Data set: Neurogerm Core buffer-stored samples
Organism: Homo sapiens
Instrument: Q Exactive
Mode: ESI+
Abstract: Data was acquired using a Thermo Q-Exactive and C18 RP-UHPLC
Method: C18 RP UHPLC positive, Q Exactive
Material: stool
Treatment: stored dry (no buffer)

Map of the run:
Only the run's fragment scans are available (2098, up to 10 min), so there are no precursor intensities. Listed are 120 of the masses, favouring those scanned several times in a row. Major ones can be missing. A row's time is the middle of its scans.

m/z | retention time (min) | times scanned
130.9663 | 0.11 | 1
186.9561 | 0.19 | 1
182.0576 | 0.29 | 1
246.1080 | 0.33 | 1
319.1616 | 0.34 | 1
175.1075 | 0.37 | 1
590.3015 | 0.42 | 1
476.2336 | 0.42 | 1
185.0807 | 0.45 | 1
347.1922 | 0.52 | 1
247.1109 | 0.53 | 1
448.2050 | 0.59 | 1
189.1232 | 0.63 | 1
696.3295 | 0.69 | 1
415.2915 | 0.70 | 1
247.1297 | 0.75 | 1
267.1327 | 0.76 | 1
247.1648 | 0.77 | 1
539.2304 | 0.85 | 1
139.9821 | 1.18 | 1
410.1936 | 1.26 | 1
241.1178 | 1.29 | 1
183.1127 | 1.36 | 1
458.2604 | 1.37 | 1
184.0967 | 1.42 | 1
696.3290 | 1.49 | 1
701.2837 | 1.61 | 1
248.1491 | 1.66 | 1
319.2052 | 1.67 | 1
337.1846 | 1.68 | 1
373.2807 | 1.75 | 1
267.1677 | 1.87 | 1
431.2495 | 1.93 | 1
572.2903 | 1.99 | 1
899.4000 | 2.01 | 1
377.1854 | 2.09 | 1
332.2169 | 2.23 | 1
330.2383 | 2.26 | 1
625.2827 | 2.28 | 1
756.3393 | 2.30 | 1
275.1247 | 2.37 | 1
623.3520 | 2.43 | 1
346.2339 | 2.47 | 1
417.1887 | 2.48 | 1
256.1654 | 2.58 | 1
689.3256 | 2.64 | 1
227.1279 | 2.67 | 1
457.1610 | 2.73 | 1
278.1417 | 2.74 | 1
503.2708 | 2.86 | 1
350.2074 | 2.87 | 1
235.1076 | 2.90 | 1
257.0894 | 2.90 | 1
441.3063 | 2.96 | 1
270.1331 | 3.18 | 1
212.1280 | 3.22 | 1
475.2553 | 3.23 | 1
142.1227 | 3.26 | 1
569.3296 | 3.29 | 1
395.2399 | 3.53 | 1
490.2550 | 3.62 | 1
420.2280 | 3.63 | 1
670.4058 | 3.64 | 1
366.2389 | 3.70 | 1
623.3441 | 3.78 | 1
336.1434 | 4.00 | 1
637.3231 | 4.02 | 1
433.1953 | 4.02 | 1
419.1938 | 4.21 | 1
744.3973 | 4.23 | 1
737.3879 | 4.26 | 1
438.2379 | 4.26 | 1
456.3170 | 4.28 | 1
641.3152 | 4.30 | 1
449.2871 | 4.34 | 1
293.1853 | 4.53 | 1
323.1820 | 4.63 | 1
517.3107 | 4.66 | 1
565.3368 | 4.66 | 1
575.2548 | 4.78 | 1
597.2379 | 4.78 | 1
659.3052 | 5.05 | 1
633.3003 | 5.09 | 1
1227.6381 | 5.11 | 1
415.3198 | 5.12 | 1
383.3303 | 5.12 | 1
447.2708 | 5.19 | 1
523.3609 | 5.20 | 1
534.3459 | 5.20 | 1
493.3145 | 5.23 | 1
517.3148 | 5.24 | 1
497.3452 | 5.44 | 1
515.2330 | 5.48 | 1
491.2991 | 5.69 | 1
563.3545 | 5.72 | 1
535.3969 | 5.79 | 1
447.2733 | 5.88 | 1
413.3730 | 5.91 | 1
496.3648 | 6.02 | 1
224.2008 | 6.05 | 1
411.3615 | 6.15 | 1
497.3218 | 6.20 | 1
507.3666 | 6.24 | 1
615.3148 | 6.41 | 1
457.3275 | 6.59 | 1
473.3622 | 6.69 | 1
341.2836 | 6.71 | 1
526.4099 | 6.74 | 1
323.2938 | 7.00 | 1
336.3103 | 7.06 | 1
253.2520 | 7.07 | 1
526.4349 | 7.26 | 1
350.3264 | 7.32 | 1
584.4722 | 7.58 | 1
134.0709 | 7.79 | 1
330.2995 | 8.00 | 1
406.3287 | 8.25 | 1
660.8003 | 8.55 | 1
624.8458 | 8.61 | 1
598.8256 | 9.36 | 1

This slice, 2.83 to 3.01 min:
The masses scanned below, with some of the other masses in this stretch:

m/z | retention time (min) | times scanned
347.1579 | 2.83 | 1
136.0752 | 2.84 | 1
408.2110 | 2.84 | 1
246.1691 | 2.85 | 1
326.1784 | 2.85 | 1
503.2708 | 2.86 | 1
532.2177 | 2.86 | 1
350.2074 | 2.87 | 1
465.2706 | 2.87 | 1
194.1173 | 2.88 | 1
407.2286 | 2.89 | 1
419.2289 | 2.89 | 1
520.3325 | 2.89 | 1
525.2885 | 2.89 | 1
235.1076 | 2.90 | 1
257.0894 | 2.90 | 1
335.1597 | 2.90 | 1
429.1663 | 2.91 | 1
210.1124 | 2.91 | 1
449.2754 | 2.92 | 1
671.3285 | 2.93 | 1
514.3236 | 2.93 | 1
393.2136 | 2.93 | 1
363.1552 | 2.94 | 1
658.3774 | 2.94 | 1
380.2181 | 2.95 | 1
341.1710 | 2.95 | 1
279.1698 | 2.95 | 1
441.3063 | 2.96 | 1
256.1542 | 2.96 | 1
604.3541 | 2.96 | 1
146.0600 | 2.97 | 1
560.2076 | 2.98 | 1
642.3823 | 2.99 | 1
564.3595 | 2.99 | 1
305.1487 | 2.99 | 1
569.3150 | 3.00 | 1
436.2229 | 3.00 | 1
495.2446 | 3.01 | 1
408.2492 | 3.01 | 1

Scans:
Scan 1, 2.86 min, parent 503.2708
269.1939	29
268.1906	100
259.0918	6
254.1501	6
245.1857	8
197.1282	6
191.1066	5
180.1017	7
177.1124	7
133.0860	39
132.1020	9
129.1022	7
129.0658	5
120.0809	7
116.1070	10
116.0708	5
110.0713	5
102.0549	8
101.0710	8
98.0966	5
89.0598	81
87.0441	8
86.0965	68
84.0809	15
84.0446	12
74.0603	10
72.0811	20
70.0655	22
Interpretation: Low-mass fragments fit 129.0658 C5H9N2O2+, 120.0809 C8H10N+, 116.0708 C5H10NO2+, 102.0549 C4H8NO2+, 101.0710 C4H9N2O+, 98.0966 C6H12N+, 89.0598 C4H9O2+, 87.0441 C4H7O2+, 86.0965 C5H12N+, 84.0809 C5H10N+, 84.0446 C4H6NO+, 74.0603 C3H8NO+, 72.0811 C4H10N+, 70.0655 C4H8N+. Often a marker: 89.0598 (polyethylene glycol unit), 86.0965 (leucine or isoleucine immonium), 84.0809 (lysine or pipecolate immonium); isomers are possible. Tentative formulas, best first: C22H39N4O9+, score 0.12.

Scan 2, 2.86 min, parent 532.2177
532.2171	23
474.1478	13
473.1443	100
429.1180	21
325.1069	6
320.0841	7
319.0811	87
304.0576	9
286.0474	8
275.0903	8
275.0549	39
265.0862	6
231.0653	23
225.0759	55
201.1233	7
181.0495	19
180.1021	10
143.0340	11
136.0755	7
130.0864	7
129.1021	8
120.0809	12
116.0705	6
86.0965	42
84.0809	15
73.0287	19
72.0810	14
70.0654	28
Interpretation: Ion formula probably C27H34NO10+.
Peak formulas, by exact mass: 70.0654: C4H8N+ | 72.0810: C4H10N+ | 73.0287: C3H5O2+ | 84.0809: C5H10N+ | 86.0965: C5H12N+ | 116.0705: C5H10NO2+ | 120.0809: C8H10N+ | 130.0864: C6H12NO2+ | 136.0755: C8H10NO+ | 143.0340: C6H7O4+ | 180.1021: C10H14NO2+ | 181.0495: C9H9O4+ | 225.0759: C11H13O5+ | 231.0653: C13H11O4+ | 265.0862: C17H13O3+ | 275.0549: C14H11O6+ | 275.0903: C15H15O5+ | 319.0811: C16H15O7+ | 325.1069: C19H17O5+ | 429.1180: C22H21O9+ | 473.1443: C24H25O10+ | 532.2171: C27H34NO10+ (precursor)

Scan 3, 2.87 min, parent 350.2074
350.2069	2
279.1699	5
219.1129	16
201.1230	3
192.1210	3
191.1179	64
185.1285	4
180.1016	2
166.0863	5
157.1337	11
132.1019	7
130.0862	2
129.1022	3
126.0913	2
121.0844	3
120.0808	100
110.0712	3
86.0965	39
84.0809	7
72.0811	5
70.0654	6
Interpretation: Likely formula C18H27N3O4 ([M+H]+, ion C18H28N3O4+).
Structure candidates for C18H27N3O4 [M+H]+, most likely first: Ala-Phe-Leu, CC(C)CC(NC(=O)C(Cc1ccccc1)NC(=O)C(C)N)C(=O)O: 0.16 | Ala-Phe-Ile, CCC(C)C(NC(=O)C(Cc1ccccc1)NC(=O)C(C)N)C(=O)O: 0.12 | not listed: 0.72
Peak formulas, by exact mass: 70.0654: C4H8N+ | 72.0811: C4H10N+ | 84.0809: C5H10N+ | 86.0965: C5H12N+ | 120.0808: C8H10N+ | 132.1019: C6H14NO2+ | 157.1337: C8H17N2O+ | 166.0863: C9H12NO2+ | 185.1285: C9H17N2O2+ | 191.1179: C11H15N2O+ | 219.1129: C12H15N2O2+ | 279.1699: C15H23N2O3+ | 350.2069: C18H28N3O4+ (precursor)

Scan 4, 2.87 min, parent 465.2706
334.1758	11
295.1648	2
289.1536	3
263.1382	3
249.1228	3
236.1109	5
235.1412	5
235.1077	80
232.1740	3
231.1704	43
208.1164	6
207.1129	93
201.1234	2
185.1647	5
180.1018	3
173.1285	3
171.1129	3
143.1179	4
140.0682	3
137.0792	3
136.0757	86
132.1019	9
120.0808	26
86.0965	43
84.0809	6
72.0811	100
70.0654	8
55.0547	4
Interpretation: Likely formula C23H36N4O6 ([M+H]+, ion C23H37N4O6+).
Peak formulas, by exact mass: 70.0654: C4H8N+ | 72.0811: C4H10N+ | 84.0809: C5H10N+ | 86.0965: C5H12N+ | 120.0808: C8H10N+ | 132.1019: C6H14NO2+ | 136.0757: C8H10NO+ | 143.1179: C7H15N2O+ | 185.1647: C10H21N2O+ | 207.1129: C11H15N2O2+ | 231.1704: C11H23N2O3+ | 235.1077: C12H15N2O3+ | 334.1758: C17H24N3O4+

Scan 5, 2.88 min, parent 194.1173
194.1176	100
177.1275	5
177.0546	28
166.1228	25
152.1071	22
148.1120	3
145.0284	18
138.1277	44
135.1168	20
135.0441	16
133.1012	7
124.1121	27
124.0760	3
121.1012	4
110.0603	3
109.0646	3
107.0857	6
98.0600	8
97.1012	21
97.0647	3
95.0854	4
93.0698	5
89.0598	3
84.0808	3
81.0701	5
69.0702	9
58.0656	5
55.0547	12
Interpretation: Composition C11H16NO2+; not identified further. This scan alone may not settle the call.
Peak formulas, by exact mass: 55.0547: C4H7+ | 58.0656: C3H8N+ | 69.0702: C5H9+ | 81.0701: C6H9+ | 84.0808: C5H10N+ | 93.0698: C7H9+ | 95.0854: C7H11+ | 97.0647: C6H9O+ | 97.1012: C7H13+ | 98.0600: C5H8NO+ | 107.0857: C8H11+ | 109.0646: C7H9O+ | 110.0603: C6H8NO+ | 121.1012: C9H13+ | 124.0760: C7H10NO+ | 124.1121: C8H14N+ | 133.1012: C10H13+ | 135.0441: C8H7O2+ | 135.1168: C10H15+ | 138.1277: C9H16N+ | 148.1120: C10H14N+ | 152.1071: C9H14NO+ | 166.1228: C10H16NO+ | 194.1176: C11H16NO2+ (precursor)

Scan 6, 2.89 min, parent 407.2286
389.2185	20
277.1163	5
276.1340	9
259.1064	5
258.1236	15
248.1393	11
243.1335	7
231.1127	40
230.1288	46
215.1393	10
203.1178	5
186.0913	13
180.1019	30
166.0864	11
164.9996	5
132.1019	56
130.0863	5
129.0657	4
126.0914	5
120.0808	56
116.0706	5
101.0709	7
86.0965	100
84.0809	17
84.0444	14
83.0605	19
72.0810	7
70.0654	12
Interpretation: [M+H]+ of C20H30N4O5; a weak lead is Gln-Leu-Phe, CC(C)CC(NC(=O)C(N)CCC(N)=O)C(=O)NC(Cc1ccccc1)C(=O)O or something close to it.
Structure candidates for C20H30N4O5 [M+H]+, most likely first: Gln-Leu-Phe, CC(C)CC(NC(=O)C(N)CCC(N)=O)C(=O)NC(Cc1ccccc1)C(=O)O: 0.21 | Gln-Ile-Phe, CCC(C)C(NC(=O)C(N)CCC(N)=O)C(=O)NC(Cc1ccccc1)C(=O)O: 0.07 | not listed: 0.72
Peak formulas, by exact mass: 70.0654: C4H8N+ | 72.0810: C4H10N+ | 83.0605: C4H7N2+ | 84.0444: C4H6NO+ | 84.0809: C5H10N+ | 86.0965: C5H12N+ | 101.0709: C4H9N2O+ | 116.0706: C5H10NO2+ | 120.0808: C8H10N+ | 126.0914: C7H12NO+ | 130.0863: C6H12NO2+ | 132.1019: C6H14NO2+ | 166.0864: C9H12NO2+ | 180.1019: C10H14NO2+ | 186.0913: C12H12NO+ | 203.1178: C12H15N2O+ | 215.1393: C10H19N2O3+ | 230.1288: C13H16N3O+ | 231.1127: C13H15N2O2+ | 243.1335: C11H19N2O4+ | 248.1393: C13H18N3O2+ | 258.1236: C14H16N3O2+ | 259.1064: C14H15N2O3+ | 276.1340: C14H18N3O3+ | 389.2185: C20H29N4O4+

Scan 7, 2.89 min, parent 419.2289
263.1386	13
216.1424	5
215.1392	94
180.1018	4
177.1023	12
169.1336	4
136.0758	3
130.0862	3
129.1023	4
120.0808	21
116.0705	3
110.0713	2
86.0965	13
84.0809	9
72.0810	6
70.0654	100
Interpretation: Likely formula C21H30N4O5 ([M+H]+, ion C21H31N4O5+).
Structure candidates for C21H30N4O5 [M+H]+, most likely first: CC(C)C(NC(=O)C1CCCN1C(=O)C(Cc1ccccc1)NC(=O)CN)C(=O)O (in silico): 0.22 | not listed: 0.78
Peak formulas, by exact mass: 70.0654: C4H8N+ | 72.0810: C4H10N+ | 84.0809: C5H10N+ | 86.0965: C5H12N+ | 120.0808: C8H10N+ | 129.1023: C6H13N2O+ | 177.1023: C10H13N2O+ | 215.1392: C10H19N2O3+ | 263.1386: C14H19N2O3+

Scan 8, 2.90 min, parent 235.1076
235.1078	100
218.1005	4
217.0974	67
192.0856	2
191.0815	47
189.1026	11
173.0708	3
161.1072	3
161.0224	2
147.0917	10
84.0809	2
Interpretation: Composition C12H15N2O3+; not identified further.
Peak formulas, by exact mass: 147.0917: C9H11N2+ | 161.1072: C10H13N2+ | 173.0708: C10H9N2O+ | 189.1026: C11H13N2O+ | 191.0815: C10H11N2O2+ | 217.0974: C12H13N2O2+ | 235.1078: C12H15N2O3+ (precursor)

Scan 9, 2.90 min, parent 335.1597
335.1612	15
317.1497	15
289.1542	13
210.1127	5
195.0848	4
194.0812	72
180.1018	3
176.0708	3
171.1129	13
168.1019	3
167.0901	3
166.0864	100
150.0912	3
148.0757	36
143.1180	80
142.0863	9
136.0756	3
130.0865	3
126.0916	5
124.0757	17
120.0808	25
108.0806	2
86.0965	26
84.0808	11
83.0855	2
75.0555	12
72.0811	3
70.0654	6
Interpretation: Likely formula C17H22N2O5 ([M+H]+, ion C17H23N2O5+).
Peak formulas, by exact mass: 70.0654: C4H8N+ | 75.0555: C2H7N2O+ | 84.0808: C5H10N+ | 86.0965: C5H12N+ | 120.0808: C8H10N+ | 124.0757: C7H10NO+ | 126.0916: C7H12NO+ | 142.0863: C7H12NO2+ | 143.1180: C7H15N2O+ | 148.0757: C9H10NO+ | 166.0864: C9H12NO2+ | 171.1129: C8H15N2O2+ | 194.0812: C10H12NO3+ | 210.1127: C11H16NO3+ | 289.1542: C16H21N2O3+ | 317.1497: C17H21N2O4+ | 335.1612: C17H23N2O5+ (precursor)

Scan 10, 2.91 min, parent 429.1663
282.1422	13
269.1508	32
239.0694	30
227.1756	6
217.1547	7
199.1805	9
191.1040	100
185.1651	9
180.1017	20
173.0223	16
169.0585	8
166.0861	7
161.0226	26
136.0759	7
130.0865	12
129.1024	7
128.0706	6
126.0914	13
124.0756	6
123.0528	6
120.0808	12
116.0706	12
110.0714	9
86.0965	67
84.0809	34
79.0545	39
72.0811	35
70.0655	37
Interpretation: Likely formula C18H21ClN10O ([M+H]+, ion C18H22ClN10O+).
Structure candidates for C18H21ClN10O [M+H]+, most likely first: Nc1nc(Cl)c(N)c(OCC2C=CC(n3cnc4c(NC5CC5)nc(N)nc43)C2)n1: 0.53 | Nc1nc(N)c(Cl)c(OCC2C=CC(n3cnc4c(NC5CC5)nc(N)nc43)C2)n1 (in silico): 0.05 | not listed: 0.42
Peak formulas, by exact mass: 70.0655: C4H8N+ | 72.0811: C4H10N+ | 79.0545: C6H7+ | 84.0809: C5H10N+ | 86.0965: C5H12N+ | 110.0714: C5H8N3+ | 120.0808: C8H10N+ | 124.0756: C7H10NO+ | 126.0914: C7H12NO+ | 129.1024: C6H13N2O+ | 136.0759: C8H10NO+ | 161.0226: C4H6ClN4O+ | 173.0223: C5H6ClN4O+ | 180.1017: C5H15ClN5+ | 191.1040: C8H11N6+ | 239.0694: C10H12ClN4O+ | 269.1508: C14H17N6+

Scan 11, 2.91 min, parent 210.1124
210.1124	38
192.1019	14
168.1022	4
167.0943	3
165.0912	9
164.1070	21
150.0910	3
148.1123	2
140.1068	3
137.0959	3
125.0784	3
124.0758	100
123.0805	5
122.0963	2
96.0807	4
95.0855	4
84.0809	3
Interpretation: Likely formula C11H15NO3 ([M+H]+, ion C11H16NO3+).
Peak formulas, by exact mass: 95.0855: C7H11+ | 96.0807: C6H10N+ | 123.0805: C8H11O+ | 124.0758: C7H10NO+ | 164.1070: C10H14NO+ | 165.0912: C10H13O2+ | 168.1022: C9H14NO2+ | 192.1019: C11H14NO2+ | 210.1124: C11H16NO3+ (precursor)

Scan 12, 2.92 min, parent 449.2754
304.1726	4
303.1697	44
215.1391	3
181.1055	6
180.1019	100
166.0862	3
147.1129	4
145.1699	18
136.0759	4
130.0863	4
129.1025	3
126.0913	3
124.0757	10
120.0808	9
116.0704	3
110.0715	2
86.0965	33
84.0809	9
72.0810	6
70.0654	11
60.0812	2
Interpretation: Low-mass fragments fit 145.1699 C8H21N2+, 120.0808 C8H10N+, 86.0965 C5H12N+, 84.0809 C5H10N+, 72.0810 C4H10N+, 70.0654 C4H8N+. Often a marker: 86.0965 (leucine or isoleucine immonium); isomers are possible. Tentative formulas, best first: C23H37N4O5+, score 0.15.

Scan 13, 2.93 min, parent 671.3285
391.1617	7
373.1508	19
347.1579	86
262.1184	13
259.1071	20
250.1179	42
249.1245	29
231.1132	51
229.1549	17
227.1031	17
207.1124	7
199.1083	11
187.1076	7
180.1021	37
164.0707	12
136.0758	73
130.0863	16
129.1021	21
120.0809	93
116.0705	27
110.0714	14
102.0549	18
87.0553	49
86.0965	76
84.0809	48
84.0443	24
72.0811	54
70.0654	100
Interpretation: Low-mass fragments fit 120.0809 C8H10N+, 116.0705 C5H10NO2+, 102.0549 C4H8NO2+, 87.0553 C3H7N2O+, 86.0965 C5H12N+, 84.0809 C5H10N+, 84.0443 C4H6NO+, 72.0811 C4H10N+, 70.0654 C4H8N+. Often a marker: 120.0809 (phenylalanine immonium), 86.0965 (leucine or isoleucine immonium), 84.0809 (lysine or pipecolate immonium); isomers are possible.

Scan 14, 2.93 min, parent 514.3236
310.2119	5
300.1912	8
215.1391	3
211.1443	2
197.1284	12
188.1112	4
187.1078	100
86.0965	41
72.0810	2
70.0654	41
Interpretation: Ion formula probably C24H44N5O7+.
Peak formulas, by exact mass: 70.0654: C4H8N+ | 86.0965: C5H12N+ | 187.1078: C8H15N2O3+ | 197.1284: C10H17N2O2+ | 300.1912: C14H26N3O4+ | 310.2119: C16H28N3O3+

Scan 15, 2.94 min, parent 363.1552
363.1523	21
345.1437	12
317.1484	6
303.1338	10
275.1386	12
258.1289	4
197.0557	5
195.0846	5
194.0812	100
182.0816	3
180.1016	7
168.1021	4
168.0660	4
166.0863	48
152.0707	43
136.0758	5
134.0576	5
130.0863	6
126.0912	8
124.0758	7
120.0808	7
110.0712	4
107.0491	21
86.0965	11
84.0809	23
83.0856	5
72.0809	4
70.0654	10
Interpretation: Likely formula C18H22N2O6 ([M+H]+, ion C18H23N2O6+).
Peak formulas, by exact mass: 70.0654: C4H8N+ | 72.0809: C4H10N+ | 83.0856: C6H11+ | 84.0809: C5H10N+ | 86.0965: C5H12N+ | 107.0491: C7H7O+ | 120.0808: C8H10N+ | 124.0758: C7H10NO+ | 126.0912: C7H12NO+ | 130.0863: C6H12NO2+ | 136.0758: C8H10NO+ | 152.0707: C8H10NO2+ | 166.0863: C9H12NO2+ | 180.1016: C10H14NO2+ | 194.0812: C10H12NO3+ | 197.0557: C8H9N2O4+ | 275.1386: C15H19N2O3+ | 303.1338: C16H19N2O4+ | 317.1484: C17H21N2O4+ | 345.1437: C18H21N2O5+ | 363.1523: C18H23N2O6+ (precursor)

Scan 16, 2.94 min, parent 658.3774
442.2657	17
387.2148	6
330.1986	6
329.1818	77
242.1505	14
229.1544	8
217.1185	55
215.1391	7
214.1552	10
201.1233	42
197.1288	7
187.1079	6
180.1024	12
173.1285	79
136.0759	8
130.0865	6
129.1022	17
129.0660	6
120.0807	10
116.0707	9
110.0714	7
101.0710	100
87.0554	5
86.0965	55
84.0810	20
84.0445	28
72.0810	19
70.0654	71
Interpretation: Low-mass fragments fit 136.0759 C8H10NO+, 130.0865 C6H12NO2+, 120.0807 C8H10N+, 116.0707 C5H10NO2+, 101.0710 C4H9N2O+, 87.0554 C3H7N2O+, 86.0965 C5H12N+, 84.0810 C5H10N+, 84.0445 C4H6NO+, 72.0810 C4H10N+, 70.0654 C4H8N+. Often a marker: 86.0965 (leucine or isoleucine immonium), 84.0810 (lysine or pipecolate immonium), 84.0445 (glutamate or glutamine fragment); isomers are possible.

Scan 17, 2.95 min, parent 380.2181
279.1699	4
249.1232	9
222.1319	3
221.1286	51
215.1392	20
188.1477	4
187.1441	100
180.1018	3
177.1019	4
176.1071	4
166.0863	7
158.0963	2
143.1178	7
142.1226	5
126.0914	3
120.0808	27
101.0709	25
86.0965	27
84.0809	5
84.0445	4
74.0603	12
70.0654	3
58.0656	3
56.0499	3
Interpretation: Likely formula C19H29N3O5 ([M+H]+, ion C19H30N3O5+).
Structure candidates for C19H29N3O5 [M+H]+, most likely first: Thr-Phe-Ile, CCC(C)C(NC(=O)C(Cc1ccccc1)NC(=O)C(N)C(C)O)C(=O)O: 0.16 | Thr-Phe-Leu, CC(C)CC(NC(=O)C(Cc1ccccc1)NC(=O)C(N)C(C)O)C(=O)O: 0.05 | not listed: 0.79
Peak formulas, by exact mass: 74.0603: C3H8NO+ | 84.0445: C4H6NO+ | 84.0809: C5H10N+ | 86.0965: C5H12N+ | 101.0709: C4H9N2O+ | 120.0808: C8H10N+ | 142.1226: C8H16NO+ | 143.1178: C7H15N2O+ | 166.0863: C9H12NO2+ | 187.1441: C9H19N2O2+ | 215.1392: C10H19N2O3+ | 221.1286: C12H17N2O2+ | 249.1232: C13H17N2O3+

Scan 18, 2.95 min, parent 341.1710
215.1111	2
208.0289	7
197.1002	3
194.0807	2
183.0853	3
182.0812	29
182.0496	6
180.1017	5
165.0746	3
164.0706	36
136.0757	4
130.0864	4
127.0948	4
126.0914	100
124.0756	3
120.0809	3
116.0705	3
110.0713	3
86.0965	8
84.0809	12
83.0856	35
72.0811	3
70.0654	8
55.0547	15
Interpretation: Low-mass fragments fit 86.0965 C5H12N+, 84.0809 C5H10N+, 83.0856 C6H11+, 70.0654 C4H8N+, 55.0547 C4H7+. Tentative formulas, best first: C16H25N2O6+, score 0.16.

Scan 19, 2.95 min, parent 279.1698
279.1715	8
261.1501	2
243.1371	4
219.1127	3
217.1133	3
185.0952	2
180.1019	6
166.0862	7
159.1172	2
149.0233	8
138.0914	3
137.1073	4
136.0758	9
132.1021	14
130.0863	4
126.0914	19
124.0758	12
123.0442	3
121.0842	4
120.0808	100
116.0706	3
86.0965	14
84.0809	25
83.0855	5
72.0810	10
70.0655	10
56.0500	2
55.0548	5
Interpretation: Likely formula C15H22N2O3 ([M+H]+, ion C15H23N2O3+). Class: Carboxylic acids and derivatives.
Structure candidates for C15H22N2O3 [M+H]+, most likely first: Phenylalanylisoleucine, CCC(C)C(NC(=O)C(N)Cc1ccccc1)C(=O)O: 0.05 | H-Phe-Leu-OH, CC(C)CC(NC(=O)C(N)Cc1ccccc1)C(=O)O: 0.04 | H-Leu-Phe-OH, CC(C)CC(N)C(=O)NC(Cc1ccccc1)C(=O)O: 0.04 | not listed: 0.87
Peak formulas, by exact mass: 55.0548: C4H7+ | 70.0655: C4H8N+ | 72.0810: C4H10N+ | 83.0855: C6H11+ | 84.0809: C5H10N+ | 86.0965: C5H12N+ | 120.0808: C8H10N+ | 124.0758: C7H10NO+ | 126.0914: C7H12NO+ | 132.1021: C6H14NO2+ | 136.0758: C8H10NO+ | 137.1073: C8H13N2+ | 149.0233: C8H5O3+ | 166.0862: C9H12NO2+ | 180.1019: C10H14NO2+ | 279.1715: C15H23N2O3+ (precursor)

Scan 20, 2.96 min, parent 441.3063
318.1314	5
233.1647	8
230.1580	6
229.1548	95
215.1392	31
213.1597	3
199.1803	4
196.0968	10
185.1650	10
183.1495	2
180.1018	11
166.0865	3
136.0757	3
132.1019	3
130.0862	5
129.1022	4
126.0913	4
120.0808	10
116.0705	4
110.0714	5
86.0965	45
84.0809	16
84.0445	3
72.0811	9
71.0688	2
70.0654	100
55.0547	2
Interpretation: Likely formula C22H40N4O5 ([M+H]+, ion C22H41N4O5+).
Peak formulas, by exact mass: 70.0654: C4H8N+ | 72.0811: C4H10N+ | 84.0809: C5H10N+ | 86.0965: C5H12N+ | 110.0714: C5H8N3+ | 116.0705: C5H10NO2+ | 120.0808: C8H10N+ | 130.0862: C6H12NO2+ | 180.1018: C10H14NO2+ | 185.1650: C10H21N2O+ | 196.0968: C10H14NO3+ | 215.1392: C10H19N2O3+ | 229.1548: C11H21N2O3+ | 233.1647: C14H21N2O+

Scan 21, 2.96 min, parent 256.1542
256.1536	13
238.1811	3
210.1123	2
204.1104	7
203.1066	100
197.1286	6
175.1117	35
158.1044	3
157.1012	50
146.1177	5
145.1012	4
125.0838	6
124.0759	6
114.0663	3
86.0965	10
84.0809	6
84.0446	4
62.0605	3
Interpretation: Likely formula C13H18O4 ([M+NH4]+, ion C13H22NO4+).
Peak formulas, by exact mass: 157.1012: C12H13+ | 175.1117: C12H15O+ | 203.1066: C13H15O2+ | 256.1536: C13H22NO4+ (precursor)

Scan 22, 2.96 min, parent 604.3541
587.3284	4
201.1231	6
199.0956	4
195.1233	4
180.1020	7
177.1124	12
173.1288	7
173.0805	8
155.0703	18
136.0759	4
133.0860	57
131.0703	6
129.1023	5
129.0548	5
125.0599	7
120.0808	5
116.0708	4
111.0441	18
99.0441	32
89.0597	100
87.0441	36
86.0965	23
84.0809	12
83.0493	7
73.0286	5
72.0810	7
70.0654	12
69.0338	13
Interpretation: Composition C26H54NO14+; not identified further.
Peak formulas, by exact mass: 69.0338: C4H5O+ | 73.0286: C3H5O2+ | 83.0493: C5H7O+ | 87.0441: C4H7O2+ | 89.0597: C4H9O2+ | 99.0441: C5H7O2+ | 111.0441: C6H7O2+ | 125.0599: C7H9O2+ | 129.0548: C6H9O3+ | 131.0703: C6H11O3+ | 133.0860: C6H13O3+ | 155.0703: C8H11O3+ | 173.0805: C8H13O4+ | 177.1124: C8H17O4+ | 180.1020: C10H14NO2+ | 587.3284: C26H51O14+

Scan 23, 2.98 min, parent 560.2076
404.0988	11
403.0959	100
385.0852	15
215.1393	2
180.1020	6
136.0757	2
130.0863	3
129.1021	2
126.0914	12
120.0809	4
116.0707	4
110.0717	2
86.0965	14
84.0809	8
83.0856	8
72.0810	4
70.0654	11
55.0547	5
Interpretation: Low-mass fragments fit 86.0965 C5H12N+, 84.0809 C5H10N+, 83.0856 C6H11+, 70.0654 C4H8N+.

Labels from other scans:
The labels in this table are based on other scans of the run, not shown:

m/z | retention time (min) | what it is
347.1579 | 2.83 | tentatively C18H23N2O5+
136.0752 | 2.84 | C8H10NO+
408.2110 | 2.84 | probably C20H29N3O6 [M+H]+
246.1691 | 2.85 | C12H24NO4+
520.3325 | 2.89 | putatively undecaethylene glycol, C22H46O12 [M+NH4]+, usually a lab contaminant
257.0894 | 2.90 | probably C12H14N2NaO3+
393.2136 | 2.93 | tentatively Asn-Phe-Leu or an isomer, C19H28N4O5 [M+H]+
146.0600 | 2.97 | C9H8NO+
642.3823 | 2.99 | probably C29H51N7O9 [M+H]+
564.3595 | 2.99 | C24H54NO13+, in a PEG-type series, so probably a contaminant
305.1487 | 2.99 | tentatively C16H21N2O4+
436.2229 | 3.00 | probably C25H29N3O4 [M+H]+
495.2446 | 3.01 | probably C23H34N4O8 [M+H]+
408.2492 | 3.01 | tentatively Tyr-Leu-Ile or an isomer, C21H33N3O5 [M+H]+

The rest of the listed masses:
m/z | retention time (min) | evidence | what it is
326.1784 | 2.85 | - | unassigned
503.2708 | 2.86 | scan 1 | unassigned
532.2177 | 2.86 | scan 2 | tentatively C27H34NO10+
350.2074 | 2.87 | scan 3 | probably C18H27N3O4 [M+H]+
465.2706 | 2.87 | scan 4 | probably C23H36N4O6 [M+H]+
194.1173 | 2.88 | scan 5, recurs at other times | probably C11H16NO2+ (perhaps background, or a peak's tail)
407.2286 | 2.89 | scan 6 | tentatively Gln-Leu-Phe or an isomer, C20H30N4O5 [M+H]+
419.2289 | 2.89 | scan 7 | probably C21H30N4O5 [M+H]+
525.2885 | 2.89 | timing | probably [M+Na]+ of the molecule that gives 520.3325 (putatively undecaethylene glycol), usually a lab contaminant
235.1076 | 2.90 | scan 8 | C12H15N2O3+
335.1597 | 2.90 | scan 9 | probably C17H22N2O5 [M+H]+
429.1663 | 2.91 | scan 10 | probably C18H21ClN10O [M+H]+
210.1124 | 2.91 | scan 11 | probably C11H15NO3 [M+H]+
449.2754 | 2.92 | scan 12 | unassigned
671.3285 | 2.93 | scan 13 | unassigned
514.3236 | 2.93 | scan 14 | tentatively C24H44N5O7+
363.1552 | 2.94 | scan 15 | probably C18H22N2O6 [M+H]+
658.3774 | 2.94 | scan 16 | unassigned
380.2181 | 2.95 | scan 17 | probably C19H29N3O5 [M+H]+
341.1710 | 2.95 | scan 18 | unassigned
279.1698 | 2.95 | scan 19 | probably C15H22N2O3 [M+H]+
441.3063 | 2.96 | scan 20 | probably C22H40N4O5 [M+H]+
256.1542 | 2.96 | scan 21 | probably C13H18O4 [M+NH4]+
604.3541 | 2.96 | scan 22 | C26H54NO14+
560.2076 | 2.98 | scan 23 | unassigned
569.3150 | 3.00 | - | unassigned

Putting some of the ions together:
- At 2.89 min, 2 masses probably come from one molecule, putatively undecaethylene glycol (C22H46O12), usually a lab contaminant: 520.3325 [M+NH4]+ and 525.2885 [M+Na]+.